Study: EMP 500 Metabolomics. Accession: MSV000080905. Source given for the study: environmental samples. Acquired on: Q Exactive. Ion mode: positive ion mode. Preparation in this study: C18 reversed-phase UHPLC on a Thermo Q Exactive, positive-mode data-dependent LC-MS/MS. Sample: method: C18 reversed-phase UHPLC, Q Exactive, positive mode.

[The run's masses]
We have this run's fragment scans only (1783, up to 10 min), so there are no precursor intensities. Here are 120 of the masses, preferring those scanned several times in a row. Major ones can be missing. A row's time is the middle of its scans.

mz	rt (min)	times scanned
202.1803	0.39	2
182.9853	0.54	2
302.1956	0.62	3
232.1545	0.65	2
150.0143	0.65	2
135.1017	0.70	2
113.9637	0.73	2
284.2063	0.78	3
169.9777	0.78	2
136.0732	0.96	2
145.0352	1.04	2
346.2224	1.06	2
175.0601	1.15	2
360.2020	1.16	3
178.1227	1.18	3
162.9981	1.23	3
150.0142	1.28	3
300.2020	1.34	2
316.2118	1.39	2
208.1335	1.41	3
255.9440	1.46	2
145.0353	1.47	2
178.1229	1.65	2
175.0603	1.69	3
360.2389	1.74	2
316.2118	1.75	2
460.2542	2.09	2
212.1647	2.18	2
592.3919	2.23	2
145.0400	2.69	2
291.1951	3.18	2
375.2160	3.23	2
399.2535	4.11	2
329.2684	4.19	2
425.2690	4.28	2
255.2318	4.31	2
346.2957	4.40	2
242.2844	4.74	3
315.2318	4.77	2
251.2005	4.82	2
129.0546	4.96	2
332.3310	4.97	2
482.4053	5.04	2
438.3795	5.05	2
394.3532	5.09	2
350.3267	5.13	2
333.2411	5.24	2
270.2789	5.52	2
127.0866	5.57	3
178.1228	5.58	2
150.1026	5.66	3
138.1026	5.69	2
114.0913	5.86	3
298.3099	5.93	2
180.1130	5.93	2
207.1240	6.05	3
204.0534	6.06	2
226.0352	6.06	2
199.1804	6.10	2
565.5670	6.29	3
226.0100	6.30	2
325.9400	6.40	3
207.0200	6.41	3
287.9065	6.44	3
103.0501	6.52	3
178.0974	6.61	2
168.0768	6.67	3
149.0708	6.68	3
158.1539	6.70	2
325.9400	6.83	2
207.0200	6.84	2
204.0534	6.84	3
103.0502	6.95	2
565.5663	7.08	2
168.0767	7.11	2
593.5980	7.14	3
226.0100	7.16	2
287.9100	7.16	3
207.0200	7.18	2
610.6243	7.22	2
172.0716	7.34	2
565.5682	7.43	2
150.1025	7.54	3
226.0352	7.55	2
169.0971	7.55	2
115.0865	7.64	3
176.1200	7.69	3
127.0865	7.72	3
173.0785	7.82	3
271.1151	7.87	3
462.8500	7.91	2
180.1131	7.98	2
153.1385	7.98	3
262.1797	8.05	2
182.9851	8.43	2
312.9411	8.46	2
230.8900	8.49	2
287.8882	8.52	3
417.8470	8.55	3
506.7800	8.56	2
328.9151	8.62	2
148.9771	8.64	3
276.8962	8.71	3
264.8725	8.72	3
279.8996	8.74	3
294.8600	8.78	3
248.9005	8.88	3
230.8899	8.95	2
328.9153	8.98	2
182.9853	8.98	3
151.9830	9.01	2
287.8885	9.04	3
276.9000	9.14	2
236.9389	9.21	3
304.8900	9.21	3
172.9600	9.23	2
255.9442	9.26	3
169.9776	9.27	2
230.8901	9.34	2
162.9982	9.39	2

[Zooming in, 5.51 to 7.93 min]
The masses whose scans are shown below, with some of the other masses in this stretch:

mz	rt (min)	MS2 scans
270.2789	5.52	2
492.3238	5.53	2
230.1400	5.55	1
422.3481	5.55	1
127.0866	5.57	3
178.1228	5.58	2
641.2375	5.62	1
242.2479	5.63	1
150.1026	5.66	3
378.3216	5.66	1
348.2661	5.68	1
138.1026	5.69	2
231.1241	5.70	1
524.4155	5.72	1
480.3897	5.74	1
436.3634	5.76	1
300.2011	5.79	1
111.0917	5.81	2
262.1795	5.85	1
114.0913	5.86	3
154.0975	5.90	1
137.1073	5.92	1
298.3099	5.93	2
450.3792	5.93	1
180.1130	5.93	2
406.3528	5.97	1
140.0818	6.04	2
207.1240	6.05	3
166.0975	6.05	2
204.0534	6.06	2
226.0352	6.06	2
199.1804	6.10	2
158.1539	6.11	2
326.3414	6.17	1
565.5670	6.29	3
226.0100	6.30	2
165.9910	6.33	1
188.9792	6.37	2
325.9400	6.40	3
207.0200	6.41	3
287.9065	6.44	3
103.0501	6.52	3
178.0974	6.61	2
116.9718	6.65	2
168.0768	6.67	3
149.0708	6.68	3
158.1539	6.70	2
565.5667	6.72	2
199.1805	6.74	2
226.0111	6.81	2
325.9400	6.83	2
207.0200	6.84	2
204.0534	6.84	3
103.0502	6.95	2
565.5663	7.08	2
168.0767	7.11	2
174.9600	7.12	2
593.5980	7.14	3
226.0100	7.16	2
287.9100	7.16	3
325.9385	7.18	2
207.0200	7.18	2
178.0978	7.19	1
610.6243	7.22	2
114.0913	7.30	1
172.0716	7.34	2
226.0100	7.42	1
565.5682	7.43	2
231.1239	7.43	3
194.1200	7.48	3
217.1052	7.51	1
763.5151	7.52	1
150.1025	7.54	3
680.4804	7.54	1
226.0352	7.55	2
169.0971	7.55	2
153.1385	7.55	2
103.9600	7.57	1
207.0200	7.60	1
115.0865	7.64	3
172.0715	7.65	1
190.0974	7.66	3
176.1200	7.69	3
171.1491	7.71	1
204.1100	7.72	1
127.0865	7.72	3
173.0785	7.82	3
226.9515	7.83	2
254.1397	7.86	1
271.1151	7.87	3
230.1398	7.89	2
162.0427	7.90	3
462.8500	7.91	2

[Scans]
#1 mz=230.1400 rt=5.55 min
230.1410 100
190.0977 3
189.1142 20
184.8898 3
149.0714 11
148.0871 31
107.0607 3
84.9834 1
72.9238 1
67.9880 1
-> Composition C12H16N5+; not identified further. Estimated probability 0.94.
Fragment ions: m/z 107.0607 C6H7N2+ loss of C6H9N3; m/z 148.0871 C8H10N3+ loss of C4H6N2; m/z 189.1142 C10H13N4+ loss of C2H3N; m/z 230.1410 C12H16N5+ (precursor)

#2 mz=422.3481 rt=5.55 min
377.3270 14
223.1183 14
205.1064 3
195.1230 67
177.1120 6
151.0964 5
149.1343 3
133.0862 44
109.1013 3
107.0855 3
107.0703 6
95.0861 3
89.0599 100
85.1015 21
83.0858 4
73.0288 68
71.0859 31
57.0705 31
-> Likely formula C22H44O6 ([M+NH4]+, ion C22H48NO6+). Estimated probability 0.94. Class: Carboxylic acids and derivatives.
Possible structures for C22H44O6 [M+NH4]+ (probability): CCCCCCCCCCCCCOCCOCCOCCOCCOC=O (in silico) 0.20; none of these 0.80
Fragment ions: m/z 57.0705 C4H9+; m/z 71.0859 C5H11+; m/z 73.0288 C3H5O2+; m/z 85.1015 C6H13+; m/z 107.0703 C4H11O3+; m/z 151.0964 C6H15O4+; m/z 195.1230 C8H19O5+; m/z 223.1183 C9H19O6+ loss of C13H29N; m/z 377.3270 C21H45O5+ loss of CH3NO

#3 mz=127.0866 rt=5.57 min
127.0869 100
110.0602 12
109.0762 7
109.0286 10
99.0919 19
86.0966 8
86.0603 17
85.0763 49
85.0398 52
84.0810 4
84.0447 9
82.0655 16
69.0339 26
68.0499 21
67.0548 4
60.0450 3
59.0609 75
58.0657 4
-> Likely formula C6H10N2O ([M+H]+, ion C6H11N2O+). Estimated probability 0.91.
Possible structures for C6H10N2O [M+H]+ (probability): 2,4-dimethyl-4,5-dihydro-1H-pyrimidin-6-one, CC1=NC(C)CC(=O)N1 0.51; 2,5-dimethyl-4,5-dihydro-1H-pyrimidin-6-one, CC1=NCC(C)C(=O)N1 0.12; 2-methyl-1,4,5,6-tetrahydro-1,3-diazepin-7-one, CC1=NCCCC(=O)N1 0.05; none of these 0.32
Fragment ions: m/z 58.0657 C3H8N+ loss of C3H3NO; m/z 59.0609 C2H7N2+ loss of C4H4O; m/z 60.0450 C2H6NO+ loss of C4H5N; m/z 67.0548 C5H7+ loss of CH4N2O; m/z 68.0499 C4H6N+ loss of C2H5NO; m/z 69.0339 C4H5O+ loss of C2H6N2; m/z 82.0655 C5H8N+ loss of CH3NO; m/z 84.0447 C4H6NO+ loss of C2H5N; m/z 84.0810 C5H10N+ loss of HNCO; m/z 85.0398 C3H5N2O+ loss of C3H6; m/z 85.0763 C4H9N2+ loss of C2H2O; m/z 86.0603 C4H8NO+ loss of C2H3N; m/z 99.0919 C5H11N2+ loss of CO; m/z 109.0762 C6H9N2+ loss of H2O; m/z 110.0602 C6H8NO+ loss of NH3; m/z 127.0869 C6H11N2O+ (precursor)

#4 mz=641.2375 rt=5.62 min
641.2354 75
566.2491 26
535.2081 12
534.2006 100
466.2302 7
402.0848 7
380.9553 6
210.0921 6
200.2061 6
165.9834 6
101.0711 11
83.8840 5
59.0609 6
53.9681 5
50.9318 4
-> Likely formula C36H34N4O6 ([M+Na]+, ion C36H34N4NaO6+). Another ion of the same compound would help confirm this. Estimated probability 0.82.
Fragment ions: m/z 59.0609 C2H7N2+; m/z 101.0711 C4H9N2O+; m/z 210.0921 C14H12NO+; m/z 402.0848 C23H13N3NaO3+; m/z 466.2302 C33H28N3+ loss of C3H6NNaO6; m/z 641.2354 C36H34N4NaO6+ (precursor)

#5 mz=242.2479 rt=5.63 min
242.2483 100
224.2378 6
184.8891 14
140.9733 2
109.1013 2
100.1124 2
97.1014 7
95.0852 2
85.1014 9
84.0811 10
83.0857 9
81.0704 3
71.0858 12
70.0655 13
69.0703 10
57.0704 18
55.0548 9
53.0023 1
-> Likely formula C15H31NO ([M+H]+, ion C15H32NO+). Estimated probability 0.95.
Fragment ions: m/z 55.0548 C4H7+ loss of C11H25NO; m/z 57.0704 C4H9+ loss of C11H23NO; m/z 69.0703 C5H9+ loss of C10H23NO; m/z 70.0655 C4H8N+ loss of C11H24O; m/z 71.0858 C5H11+ loss of C10H21NO; m/z 81.0704 C6H9+; m/z 83.0857 C6H11+ loss of C9H21NO; m/z 84.0811 C5H10N+ loss of C10H22O; m/z 85.1014 C6H13+ loss of C9H19NO; m/z 95.0852 C7H11+; m/z 97.1014 C7H13+ loss of C8H19NO; m/z 100.1124 C6H14N+ loss of C9H18O; m/z 109.1013 C8H13+; m/z 224.2378 C15H30N+ loss of H2O; m/z 242.2483 C15H32NO+ (precursor)

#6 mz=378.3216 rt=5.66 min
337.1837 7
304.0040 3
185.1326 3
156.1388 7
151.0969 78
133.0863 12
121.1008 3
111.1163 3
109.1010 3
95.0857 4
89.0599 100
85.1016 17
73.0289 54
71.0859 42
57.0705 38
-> Composition C20H44NO5+; not identified further. Estimated probability 0.99.
Fragment ions: m/z 57.0705 C4H9+; m/z 71.0859 C5H11+; m/z 73.0289 C3H5O2+; m/z 85.1016 C6H13+; m/z 95.0857 C7H11+; m/z 151.0969 C6H15O4+; m/z 156.1388 C9H18NO+

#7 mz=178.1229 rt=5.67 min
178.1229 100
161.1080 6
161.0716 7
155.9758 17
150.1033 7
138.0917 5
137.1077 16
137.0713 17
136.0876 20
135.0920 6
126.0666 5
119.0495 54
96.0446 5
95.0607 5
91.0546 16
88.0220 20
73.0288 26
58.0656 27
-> Composition C11H16NO+; not identified further. Estimated probability 1.00.
Possible structures for C11H16NO [M]+ (probability): trimethyl(phenacyl)azanium, C[N+](C)(C)CC(=O)c1ccccc1 0.40; (2-formylphenyl)methyl-trimethylazanium, C[N+](C)(C)Cc1ccccc1C=O 0.14; (3-formylphenyl)methyl-trimethylazanium, C[N+](C)(C)Cc1cccc(C=O)c1 0.10; (4-formylphenyl)methyl-trimethylazanium, C[N+](C)(C)Cc1ccc(C=O)cc1 0.03; none of these 0.33
Fragment ions: m/z 58.0656 C3H8N+ loss of C8H8O; m/z 91.0546 C7H7+ loss of C4H9NO; m/z 96.0446 C5H6NO+ loss of C6H10; m/z 119.0495 C8H7O+ loss of C3H9N; m/z 136.0876 C9H12O+•; m/z 138.0917 C8H12NO+ loss of C3H4; m/z 150.1033 C10H14O+•; m/z 178.1229 C11H16NO+ (precursor)

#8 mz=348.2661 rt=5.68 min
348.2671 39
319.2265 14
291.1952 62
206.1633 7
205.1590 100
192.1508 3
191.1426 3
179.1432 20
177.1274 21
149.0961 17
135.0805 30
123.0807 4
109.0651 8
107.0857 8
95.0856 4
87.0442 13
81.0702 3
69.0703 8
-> By mass alone: 107.0857 C8H11+, 87.0442 C4H7O2+, 69.0703 C5H9+. Formula: undetermined. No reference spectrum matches.

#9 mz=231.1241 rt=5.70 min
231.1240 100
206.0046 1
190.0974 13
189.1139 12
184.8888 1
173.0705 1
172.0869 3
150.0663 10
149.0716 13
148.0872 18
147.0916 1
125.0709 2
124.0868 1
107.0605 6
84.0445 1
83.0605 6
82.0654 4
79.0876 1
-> Composition C12H15N4O+; not identified further. Estimated probability 1.00.
Fragment ions: m/z 82.0654 C5H8N+ loss of C7H7N3O; m/z 83.0605 C4H7N2+ loss of C8H8N2O; m/z 84.0445 C4H6NO+ loss of C8H9N3; m/z 107.0605 C6H7N2+ loss of C6H8N2O; m/z 124.0868 C6H10N3+ loss of C6H5NO; m/z 125.0709 C6H9N2O+ loss of C6H6N2; m/z 147.0916 C9H11N2+ loss of C3H4N2O; m/z 148.0872 C8H10N3+ loss of C4H5NO; m/z 149.0716 C8H9N2O+ loss of C4H6N2; m/z 150.0663 C7H8N3O+ loss of C5H7N; m/z 172.0869 C10H10N3+ loss of C2H5NO; m/z 173.0705 C10H9N2O+ loss of C2H6N2; m/z 189.1139 C10H13N4+ loss of C2H2O; m/z 190.0974 C10H12N3O+ loss of C2H3N; m/z 231.1240 C12H15N4O+ (precursor)

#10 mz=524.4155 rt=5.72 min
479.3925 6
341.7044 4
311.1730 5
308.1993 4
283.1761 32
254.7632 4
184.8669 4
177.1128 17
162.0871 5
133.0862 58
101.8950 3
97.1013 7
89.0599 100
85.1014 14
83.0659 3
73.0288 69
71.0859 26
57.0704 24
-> Likely formula C27H54O8 ([M+NH4]+, ion C27H58NO8+). Estimated probability 0.95. Class: Carboxylic acids and derivatives.
Possible structures for C27H54O8 [M+NH4]+ (probability): CCCCCCCCCCCCCCOCCOCCOCCOCCOCCOCCOC=O (in silico) 0.14; none of these 0.86
Fragment ions: m/z 57.0704 C4H9+; m/z 71.0859 C5H11+; m/z 73.0288 C3H5O2+; m/z 85.1014 C6H13+; m/z 97.1013 C7H13+; m/z 283.1761 C12H27O7+; m/z 479.3925 C26H55O7+ loss of CH3NO

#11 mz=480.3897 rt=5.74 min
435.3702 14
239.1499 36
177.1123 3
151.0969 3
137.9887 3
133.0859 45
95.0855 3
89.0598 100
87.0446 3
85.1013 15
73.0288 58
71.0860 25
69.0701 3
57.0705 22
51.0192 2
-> Likely formula C25H50O7 ([M+NH4]+, ion C25H54NO7+). Estimated probability 0.94. Class: Carboxylic acids and derivatives.
Possible structures for C25H50O7 [M+NH4]+ (probability): CCCCCCCCCCCCCCOCCOCCOCCOCCOCCOC=O (in silico) 0.11; CCCCCCCCCCCCCOCCOCCOCCOCCOCCOC(C)=O 0.05; none of these 0.84
Fragment ions: m/z 57.0705 C4H9+; m/z 71.0860 C5H11+; m/z 73.0288 C3H5O2+; m/z 85.1013 C6H13+; m/z 239.1499 C10H23O6+; m/z 435.3702 C24H51O6+ loss of CH3NO

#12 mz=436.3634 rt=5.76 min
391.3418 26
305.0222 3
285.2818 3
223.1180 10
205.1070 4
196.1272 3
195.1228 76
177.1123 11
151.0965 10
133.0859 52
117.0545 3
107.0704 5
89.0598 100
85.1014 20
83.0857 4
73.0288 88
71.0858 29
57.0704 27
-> Likely formula C23H46O6 ([M+NH4]+, ion C23H50NO6+). Estimated probability 0.90. Class: Carboxylic acids and derivatives.
Possible structures for C23H46O6 [M+NH4]+ (probability): CCCCCCCCCCCCCCOCCOCCOCCOCCOC=O (in silico) 0.21; none of these 0.79
Fragment ions: m/z 57.0704 C4H9+; m/z 71.0858 C5H11+; m/z 73.0288 C3H5O2+; m/z 83.0857 C6H11+; m/z 85.1014 C6H13+; m/z 107.0704 C4H11O3+; m/z 151.0965 C6H15O4+; m/z 195.1228 C8H19O5+; m/z 223.1180 C9H19O6+; m/z 391.3418 C22H47O5+ loss of CH3NO

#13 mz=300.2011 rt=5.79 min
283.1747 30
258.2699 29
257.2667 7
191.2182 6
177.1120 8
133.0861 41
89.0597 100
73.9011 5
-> Hexaethylene glycol, OCCOCCOCCOCCOCCOCCO; C12H26O7, [M+NH4]+. No standard was run. Estimated probability 0.91. Class: Organooxygen compounds.
Possible structures for C12H26O7 [M+NH4]+ (probability): Hexaethylene glycol, OCCOCCOCCOCCOCCOCCO 0.91; none of these 0.09
Fragment ions: m/z 89.0597 C4H9O2+ (*CCOCCO); m/z 133.0861 C6H13O3+ (*CCOCCOCCO); m/z 283.1747 C12H27O7+ loss of NH3

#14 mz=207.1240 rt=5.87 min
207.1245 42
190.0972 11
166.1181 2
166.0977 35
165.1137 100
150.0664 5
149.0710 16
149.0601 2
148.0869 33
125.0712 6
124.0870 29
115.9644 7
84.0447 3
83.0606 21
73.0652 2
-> Composition C10H15N4O+; not identified further. Estimated probability 1.00.
Fragment ions: m/z 83.0606 C4H7N2+ loss of C6H8N2O; m/z 124.0870 C6H10N3+ loss of C4H5NO; m/z 125.0712 C6H9N2O+ loss of C4H6N2; m/z 148.0869 C8H10N3+ loss of C2H5NO; m/z 149.0710 C8H9N2O+ loss of C2H6N2; m/z 150.0664 C7H8N3O+ loss of C3H7N; m/z 165.1137 C8H13N4+ loss of C2H2O; m/z 166.0977 C8H12N3O+ loss of C2H3N; m/z 190.0972 C10H12N3O+ loss of NH3; m/z 207.1245 C10H15N4O+ (precursor)

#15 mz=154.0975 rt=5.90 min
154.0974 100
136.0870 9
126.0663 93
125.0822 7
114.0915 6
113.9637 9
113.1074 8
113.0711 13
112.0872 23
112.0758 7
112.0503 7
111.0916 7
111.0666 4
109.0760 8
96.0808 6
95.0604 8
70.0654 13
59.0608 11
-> Likely formula C7H11N3O ([M+H]+, ion C7H12N3O+). Estimated probability 0.86.
Possible structures for C7H11N3O [M+H]+ (probability): N-Acetylhistamine, CC(=O)NCCc1c[nH]cn1 0.23; none of these 0.77
Fragment ions: m/z 59.0608 C2H7N2+ loss of C5H5NO; m/z 70.0654 C4H8N+ loss of C3H4N2O; m/z 95.0604 C5H7N2+ loss of C2H5NO; m/z 96.0808 C6H10N+ loss of CH2N2O; m/z 109.0760 C6H9N2+ loss of CH3NO; m/z 111.0916 C6H11N2+ loss of HNCO; m/z 112.0503 C4H6N3O+ loss of C3H6; m/z 112.0758 C6H10NO+ loss of CH2N2; m/z 112.0872 C5H10N3+ loss of C2H2O; m/z 113.0711 C5H9N2O+ loss of C2H3N; m/z 114.0915 C6H12NO+ loss of CN2; m/z 126.0663 C5H8N3O+ loss of C2H4; m/z 136.0870 C7H10N3+ loss of H2O; m/z 154.0974 C7H12N3O+ (precursor)

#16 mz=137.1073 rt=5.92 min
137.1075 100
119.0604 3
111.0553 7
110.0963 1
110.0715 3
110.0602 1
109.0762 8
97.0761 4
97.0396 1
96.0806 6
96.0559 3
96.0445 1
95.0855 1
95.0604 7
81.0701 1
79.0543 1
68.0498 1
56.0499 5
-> Composition C8H13N2+; not identified further. Estimated probability 0.98.
Fragment ions: m/z 56.0499 C3H6N+ loss of C5H7N; m/z 68.0498 C4H6N+ loss of C4H7N; m/z 79.0543 C6H7+ loss of C2H6N2; m/z 81.0701 C6H9+ loss of C2H4N2; m/z 95.0604 C5H7N2+ loss of C3H6; m/z 95.0855 C7H11+ loss of CH2N2; m/z 96.0806 C6H10N+ loss of C2H3N; m/z 97.0761 C5H9N2+ loss of C3H4; m/z 109.0762 C6H9N2+ loss of C2H4; m/z 110.0963 C7H12N+ loss of HCN; m/z 137.1075 C8H13N2+ (precursor)

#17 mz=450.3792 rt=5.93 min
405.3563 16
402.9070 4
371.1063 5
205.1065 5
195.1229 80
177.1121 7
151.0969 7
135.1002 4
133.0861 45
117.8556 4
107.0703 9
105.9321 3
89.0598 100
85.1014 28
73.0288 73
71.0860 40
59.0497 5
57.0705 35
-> Likely formula C24H48O6 ([M+NH4]+, ion C24H52NO6+). Estimated probability 0.98. Class: Carboxylic acids and derivatives.
Possible structures for C24H48O6 [M+NH4]+ (probability): CCCCCCCCCCCCCCCOCCOCCOCCOCCOC=O (in silico) 0.20; none of these 0.80
Fragment ions: m/z 57.0705 C4H9+; m/z 59.0497 C3H7O+; m/z 71.0860 C5H11+; m/z 73.0288 C3H5O2+; m/z 85.1014 C6H13+; m/z 107.0703 C4H11O3+; m/z 151.0969 C6H15O4+; m/z 195.1229 C8H19O5+; m/z 205.1065 C9H17O5+; m/z 405.3563 C23H49O5+ loss of CH3NO

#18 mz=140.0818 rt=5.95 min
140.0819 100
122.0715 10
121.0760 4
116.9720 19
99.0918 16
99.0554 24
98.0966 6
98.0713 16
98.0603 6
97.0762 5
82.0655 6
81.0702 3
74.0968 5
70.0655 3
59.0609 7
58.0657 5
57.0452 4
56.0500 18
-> Composition C6H10N3O+; not identified further. Estimated probability 0.99.
Fragment ions: m/z 56.0500 C3H6N+ loss of C3H4N2O; m/z 57.0452 C2H5N2+ loss of C4H5NO; m/z 58.0657 C3H8N+ loss of C3H2N2O; m/z 59.0609 C2H7N2+ loss of C4H3NO; m/z 70.0655 C4H8N+ loss of C2H2N2O; m/z 82.0655 C5H8N+ loss of CH2N2O; m/z 97.0762 C5H9N2+ loss of HNCO; m/z 98.0603 C5H8NO+ loss of CH2N2; m/z 98.0713 C4H8N3+ loss of C2H2O; m/z 99.0554 C4H7N2O+ loss of C2H3N; m/z 122.0715 C6H8N3+ loss of H2O; m/z 140.0819 C6H10N3O+ (precursor)

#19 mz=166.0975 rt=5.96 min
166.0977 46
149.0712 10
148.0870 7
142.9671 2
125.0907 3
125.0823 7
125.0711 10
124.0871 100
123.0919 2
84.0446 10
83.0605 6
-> Likely formula C8H11N3O ([M+H]+, ion C8H12N3O+). Estimated probability 0.87.
Possible structures for C8H11N3O [M+H]+ (probability): N-(2,5-dimethylpyrimidin-4-yl)acetamide, CC(=O)Nc1nc(C)ncc1C (in silico) 0.09; CC(=O)Nc1cnc(C)nc1C (in silico) 0.04; CC(=O)Nc1nc(C)cnc1C (in silico) 0.04; none of these 0.83
Fragment ions: m/z 83.0605 C4H7N2+ loss of C4H5NO; m/z 84.0446 C4H6NO+ loss of C4H6N2; m/z 124.0871 C6H10N3+ loss of C2H2O; m/z 125.0711 C6H9N2O+ loss of C2H3N; m/z 148.0870 C8H10N3+ loss of H2O; m/z 149.0712 C8H9N2O+ loss of NH3; m/z 166.0977 C8H12N3O+ (precursor)

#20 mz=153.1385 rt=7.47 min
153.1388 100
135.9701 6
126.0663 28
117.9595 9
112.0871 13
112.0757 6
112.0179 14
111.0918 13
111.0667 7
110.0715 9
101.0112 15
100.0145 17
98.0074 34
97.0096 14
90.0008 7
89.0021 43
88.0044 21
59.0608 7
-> Ion formula probably C9H17N2+. A better scan would help confirm this.

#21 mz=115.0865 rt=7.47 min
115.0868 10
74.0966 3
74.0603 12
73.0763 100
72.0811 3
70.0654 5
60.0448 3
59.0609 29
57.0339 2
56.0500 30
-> Likely formula C5H10N2O ([M+H]+, ion C5H11N2O+). Estimated probability 0.90.
Possible structures for C5H10N2O [M+H]+ (probability): N-(1-aminopropylidene)acetamide, CCC(N)=NC(C)=O 0.10; N-ethanimidoyl-N-methylacetamide, CC(=N)N(C)C(C)=O 0.05; none of these 0.85
Fragment ions: m/z 56.0500 C3H6N+ loss of C2H5NO; m/z 59.0609 C2H7N2+ loss of C3H4O; m/z 70.0654 C4H8N+ loss of CH3NO; m/z 73.0763 C3H9N2+ loss of C2H2O; m/z 74.0603 C3H8NO+ loss of C2H3N; m/z 115.0868 C5H11N2O+ (precursor)

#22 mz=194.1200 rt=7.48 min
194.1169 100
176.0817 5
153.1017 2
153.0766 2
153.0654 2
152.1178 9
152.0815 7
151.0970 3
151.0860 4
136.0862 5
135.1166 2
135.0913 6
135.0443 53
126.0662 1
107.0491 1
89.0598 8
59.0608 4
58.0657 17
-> Likely formula C11H15NO2 ([M+H]+, ion C11H16NO2+). Estimated probability 0.87.
Fragment ions: m/z 58.0657 C3H8N+ loss of C8H8O2; m/z 135.0443 C8H7O2+ loss of C3H9N; m/z 194.1169 C11H16NO2+ (precursor)

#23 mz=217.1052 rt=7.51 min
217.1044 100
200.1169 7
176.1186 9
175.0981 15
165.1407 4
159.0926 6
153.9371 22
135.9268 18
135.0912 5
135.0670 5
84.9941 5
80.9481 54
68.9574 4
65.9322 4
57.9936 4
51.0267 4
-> Reads as inorganic or metal-containing ion. A better scan would help confirm this. Estimated probability 0.78.

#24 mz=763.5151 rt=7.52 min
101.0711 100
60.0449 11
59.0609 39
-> By mass alone: 101.0711 C4H9N2O+, 60.0449 C2H6NO+, 59.0609 C2H7N2+. Formula: undetermined. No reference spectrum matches.

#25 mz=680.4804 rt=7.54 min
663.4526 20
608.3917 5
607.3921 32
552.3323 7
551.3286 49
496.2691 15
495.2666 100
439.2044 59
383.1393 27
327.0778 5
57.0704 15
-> [M+NH4]+ of C42H63O4P, probably Tris(2,4-di-tert-butylphenyl)phosphate, CC(C)(C)c1ccc(OP(=O)(Oc2ccc(C(C)(C)C)cc2C(C)(C)C)Oc2ccc(C(C)(C)C)cc2C(C)(C)C)c(C(C)(C)C)c1. Estimated probability 0.86. Class: Organic phosphoric acids and derivatives.
Possible structures for C42H63O4P [M+NH4]+ (probability): Tris(2,4-di-tert-butylphenyl)phosphate, CC(C)(C)c1ccc(OP(=O)(Oc2ccc(C(C)(C)C)cc2C(C)(C)C)Oc2ccc(C(C)(C)C)cc2C(C)(C)C)c(C(C)(C)C)c1 0.86; none of these 0.14
Fragment ions: m/z 57.0704 C4H9+ (*C(C)(C)C); m/z 327.0778 C18H16O4P+; m/z 383.1393 C22H24O4P+; m/z 439.2044 C26H32O4P+; m/z 495.2666 C30H40O4P+ loss of C12H27N; m/z 551.3286 C34H48O4P+ loss of C8H19N; m/z 607.3921 C38H56O4P+ loss of C4H11N; m/z 663.4526 C42H64O4P+ loss of NH3

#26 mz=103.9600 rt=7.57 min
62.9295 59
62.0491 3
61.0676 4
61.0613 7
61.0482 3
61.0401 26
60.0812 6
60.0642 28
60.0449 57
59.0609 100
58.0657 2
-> Formula: undetermined. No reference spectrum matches.

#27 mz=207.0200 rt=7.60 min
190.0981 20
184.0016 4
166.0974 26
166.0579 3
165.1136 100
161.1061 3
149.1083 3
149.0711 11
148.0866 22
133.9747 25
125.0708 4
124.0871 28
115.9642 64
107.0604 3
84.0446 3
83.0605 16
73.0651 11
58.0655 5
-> Formula: undetermined. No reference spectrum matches.

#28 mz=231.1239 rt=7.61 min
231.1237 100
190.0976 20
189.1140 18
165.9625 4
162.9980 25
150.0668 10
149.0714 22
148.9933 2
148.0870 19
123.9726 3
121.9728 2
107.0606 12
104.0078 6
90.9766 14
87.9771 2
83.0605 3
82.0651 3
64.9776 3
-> Composition C12H15N4O+; not identified further. A better scan would help confirm this. Estimated probability 0.97.
Fragment ions: m/z 82.0651 C5H8N+ loss of C7H7N3O; m/z 83.0605 C4H7N2+ loss of C8H8N2O; m/z 107.0606 C6H7N2+ loss of C6H8N2O; m/z 148.0870 C8H10N3+ loss of C4H5NO; m/z 149.0714 C8H9N2O+ loss of C4H6N2; m/z 150.0668 C7H8N3O+ loss of C5H7N; m/z 189.1140 C10H13N4+ loss of C2H2O; m/z 190.0976 C10H12N3O+ loss of C2H3N; m/z 231.1237 C12H15N4O+ (precursor)

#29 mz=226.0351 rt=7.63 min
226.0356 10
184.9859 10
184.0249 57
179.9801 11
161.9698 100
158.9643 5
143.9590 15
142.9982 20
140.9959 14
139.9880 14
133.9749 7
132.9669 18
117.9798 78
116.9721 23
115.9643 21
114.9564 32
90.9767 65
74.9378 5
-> Reads as inorganic or metal-containing ion. Estimated probability 0.80.

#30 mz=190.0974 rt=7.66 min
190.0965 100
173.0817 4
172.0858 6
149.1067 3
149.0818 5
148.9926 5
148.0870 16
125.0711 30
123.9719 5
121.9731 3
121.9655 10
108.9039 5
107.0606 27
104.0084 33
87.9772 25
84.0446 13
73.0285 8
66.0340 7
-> Ion formula probably C10H12N3O+.

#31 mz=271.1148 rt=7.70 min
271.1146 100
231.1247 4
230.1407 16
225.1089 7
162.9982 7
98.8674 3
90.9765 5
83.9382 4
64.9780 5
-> Reads as inorganic or metal-containing ion. A better scan would help confirm this. Estimated probability 0.76.

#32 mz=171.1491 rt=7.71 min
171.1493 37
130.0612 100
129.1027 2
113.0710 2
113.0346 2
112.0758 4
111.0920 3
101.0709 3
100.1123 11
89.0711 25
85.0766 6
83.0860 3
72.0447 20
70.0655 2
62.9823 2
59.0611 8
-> Likely formula C9H18N2O ([M+H]+, ion C9H19N2O+). Much of the strong signal is not assigned to this ion.

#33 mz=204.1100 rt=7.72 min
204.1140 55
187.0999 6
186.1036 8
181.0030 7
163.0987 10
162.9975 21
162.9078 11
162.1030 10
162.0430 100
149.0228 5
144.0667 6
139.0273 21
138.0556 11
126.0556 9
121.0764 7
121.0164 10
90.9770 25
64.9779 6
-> By mass alone: 144.0667 C6H10NO3+, 121.0764 C7H9N2+. Formula: undetermined. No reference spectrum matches.

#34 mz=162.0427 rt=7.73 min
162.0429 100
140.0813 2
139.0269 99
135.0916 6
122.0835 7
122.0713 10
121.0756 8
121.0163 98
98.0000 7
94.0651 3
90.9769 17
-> Formula: undetermined. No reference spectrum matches.

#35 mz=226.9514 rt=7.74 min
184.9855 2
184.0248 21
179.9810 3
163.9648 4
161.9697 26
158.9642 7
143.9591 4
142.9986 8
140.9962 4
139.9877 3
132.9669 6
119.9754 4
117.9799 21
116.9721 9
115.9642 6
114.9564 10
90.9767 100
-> Reads as salt cluster ion. Estimated probability 0.80.

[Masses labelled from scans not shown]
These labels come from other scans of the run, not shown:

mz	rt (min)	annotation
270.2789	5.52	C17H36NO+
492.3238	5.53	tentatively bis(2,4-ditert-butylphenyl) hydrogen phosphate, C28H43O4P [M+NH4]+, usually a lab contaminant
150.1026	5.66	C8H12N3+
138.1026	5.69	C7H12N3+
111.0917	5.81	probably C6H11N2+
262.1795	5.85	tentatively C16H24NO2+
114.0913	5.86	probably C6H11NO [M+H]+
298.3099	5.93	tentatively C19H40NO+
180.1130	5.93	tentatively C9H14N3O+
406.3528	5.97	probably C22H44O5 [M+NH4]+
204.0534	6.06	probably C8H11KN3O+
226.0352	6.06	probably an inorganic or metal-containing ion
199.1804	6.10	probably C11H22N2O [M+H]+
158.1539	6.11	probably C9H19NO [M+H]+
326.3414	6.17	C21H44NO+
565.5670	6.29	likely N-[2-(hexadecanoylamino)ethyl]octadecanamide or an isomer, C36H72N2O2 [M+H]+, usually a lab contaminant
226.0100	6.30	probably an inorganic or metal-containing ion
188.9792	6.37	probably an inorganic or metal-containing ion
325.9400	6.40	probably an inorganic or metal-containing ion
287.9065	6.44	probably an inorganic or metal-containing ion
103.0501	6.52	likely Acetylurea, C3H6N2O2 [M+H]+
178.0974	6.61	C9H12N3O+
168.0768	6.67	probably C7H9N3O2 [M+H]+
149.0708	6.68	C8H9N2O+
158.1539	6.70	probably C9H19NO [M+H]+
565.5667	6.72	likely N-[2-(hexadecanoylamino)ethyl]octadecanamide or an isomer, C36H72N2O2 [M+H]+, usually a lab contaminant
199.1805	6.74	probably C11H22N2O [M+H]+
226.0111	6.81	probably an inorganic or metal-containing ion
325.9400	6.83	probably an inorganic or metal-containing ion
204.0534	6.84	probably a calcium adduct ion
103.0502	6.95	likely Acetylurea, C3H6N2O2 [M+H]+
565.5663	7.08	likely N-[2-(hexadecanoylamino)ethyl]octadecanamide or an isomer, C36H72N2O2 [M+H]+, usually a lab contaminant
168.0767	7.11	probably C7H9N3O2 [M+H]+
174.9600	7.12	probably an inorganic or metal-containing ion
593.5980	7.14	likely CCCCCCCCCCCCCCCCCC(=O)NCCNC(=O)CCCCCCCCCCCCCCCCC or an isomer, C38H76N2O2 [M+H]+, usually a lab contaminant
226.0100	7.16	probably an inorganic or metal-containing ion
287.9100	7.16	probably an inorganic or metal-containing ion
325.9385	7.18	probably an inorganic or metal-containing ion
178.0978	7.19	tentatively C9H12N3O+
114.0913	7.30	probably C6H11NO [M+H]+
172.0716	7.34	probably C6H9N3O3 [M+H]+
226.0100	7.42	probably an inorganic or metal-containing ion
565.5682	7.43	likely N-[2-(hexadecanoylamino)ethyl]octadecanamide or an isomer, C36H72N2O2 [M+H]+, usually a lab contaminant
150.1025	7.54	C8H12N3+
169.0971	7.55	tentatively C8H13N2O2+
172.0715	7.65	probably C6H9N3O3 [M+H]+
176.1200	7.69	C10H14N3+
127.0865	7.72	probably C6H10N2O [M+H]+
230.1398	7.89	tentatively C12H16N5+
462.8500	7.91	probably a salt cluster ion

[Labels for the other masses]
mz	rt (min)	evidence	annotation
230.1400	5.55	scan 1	C12H16N5+
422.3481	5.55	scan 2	probably C22H44O6 [M+NH4]+
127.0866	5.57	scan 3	probably C6H10N2O [M+H]+
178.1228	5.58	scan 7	C11H16NO+
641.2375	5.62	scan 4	probably C36H34N4O6 [M+Na]+
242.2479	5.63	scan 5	probably C15H31NO [M+H]+
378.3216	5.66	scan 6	C20H44NO5+
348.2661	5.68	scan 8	unassigned
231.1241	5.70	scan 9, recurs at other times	C12H15N4O+ (perhaps background, or a peak's tail)
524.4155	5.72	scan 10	probably C27H54O8 [M+NH4]+
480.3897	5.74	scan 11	probably C25H50O7 [M+NH4]+
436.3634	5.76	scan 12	probably C23H46O6 [M+NH4]+
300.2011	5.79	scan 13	Hexaethylene glycol, C12H26O7 [M+NH4]+, usually a lab contaminant
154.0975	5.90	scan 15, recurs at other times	probably C7H11N3O [M+H]+ (perhaps background, or a peak's tail)
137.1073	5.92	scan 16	C8H13N2+
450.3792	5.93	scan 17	probably C24H48O6 [M+NH4]+
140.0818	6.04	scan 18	C6H10N3O+
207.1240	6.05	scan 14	C10H15N4O+
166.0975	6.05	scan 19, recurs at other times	probably C8H11N3O [M+H]+ (perhaps background, or a peak's tail)
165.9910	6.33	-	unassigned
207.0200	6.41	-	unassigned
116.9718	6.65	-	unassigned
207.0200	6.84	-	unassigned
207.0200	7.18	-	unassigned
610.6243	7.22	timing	probably [M+NH4]+ of the molecule that gives 593.5980 (C38H76N2O2), usually a lab contaminant
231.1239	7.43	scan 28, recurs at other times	probably C12H15N4O+ (perhaps background, or a peak's tail)
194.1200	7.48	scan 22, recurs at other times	probably C11H15NO2 [M+H]+ (perhaps background, or a peak's tail)
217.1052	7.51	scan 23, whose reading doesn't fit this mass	unassigned
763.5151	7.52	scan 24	unassigned
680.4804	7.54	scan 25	likely Tris(2,4-di-tert-butylphenyl)phosphate, C42H63O4P [M+NH4]+, usually a lab contaminant
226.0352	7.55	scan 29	probably an inorganic or metal-containing ion
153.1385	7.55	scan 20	tentatively C9H17N2+
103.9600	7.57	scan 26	unassigned
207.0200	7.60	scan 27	unassigned
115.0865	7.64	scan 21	probably C5H10N2O [M+H]+
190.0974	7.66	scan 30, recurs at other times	tentatively C10H12N3O+ (perhaps background, or a peak's tail)
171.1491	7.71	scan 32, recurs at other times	probably C9H18N2O [M+H]+ (the spectrum may be mixed) (perhaps background, or a peak's tail)
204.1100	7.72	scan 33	unassigned
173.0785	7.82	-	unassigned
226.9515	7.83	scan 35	probably a salt cluster ion
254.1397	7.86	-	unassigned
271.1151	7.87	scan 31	probably an inorganic or metal-containing ion
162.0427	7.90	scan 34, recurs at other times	unassigned (perhaps background, or a peak's tail)

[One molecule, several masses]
- At 7.14 min, 2 masses probably come from one molecule, likely CCCCCCCCCCCCCCCCCC(=O)NCCNC(=O)CCCCCCCCCCCCCCCCC or an isomer (C38H76N2O2), usually a lab contaminant: 593.5980 [M+H]+ and 610.6243 [M+NH4]+.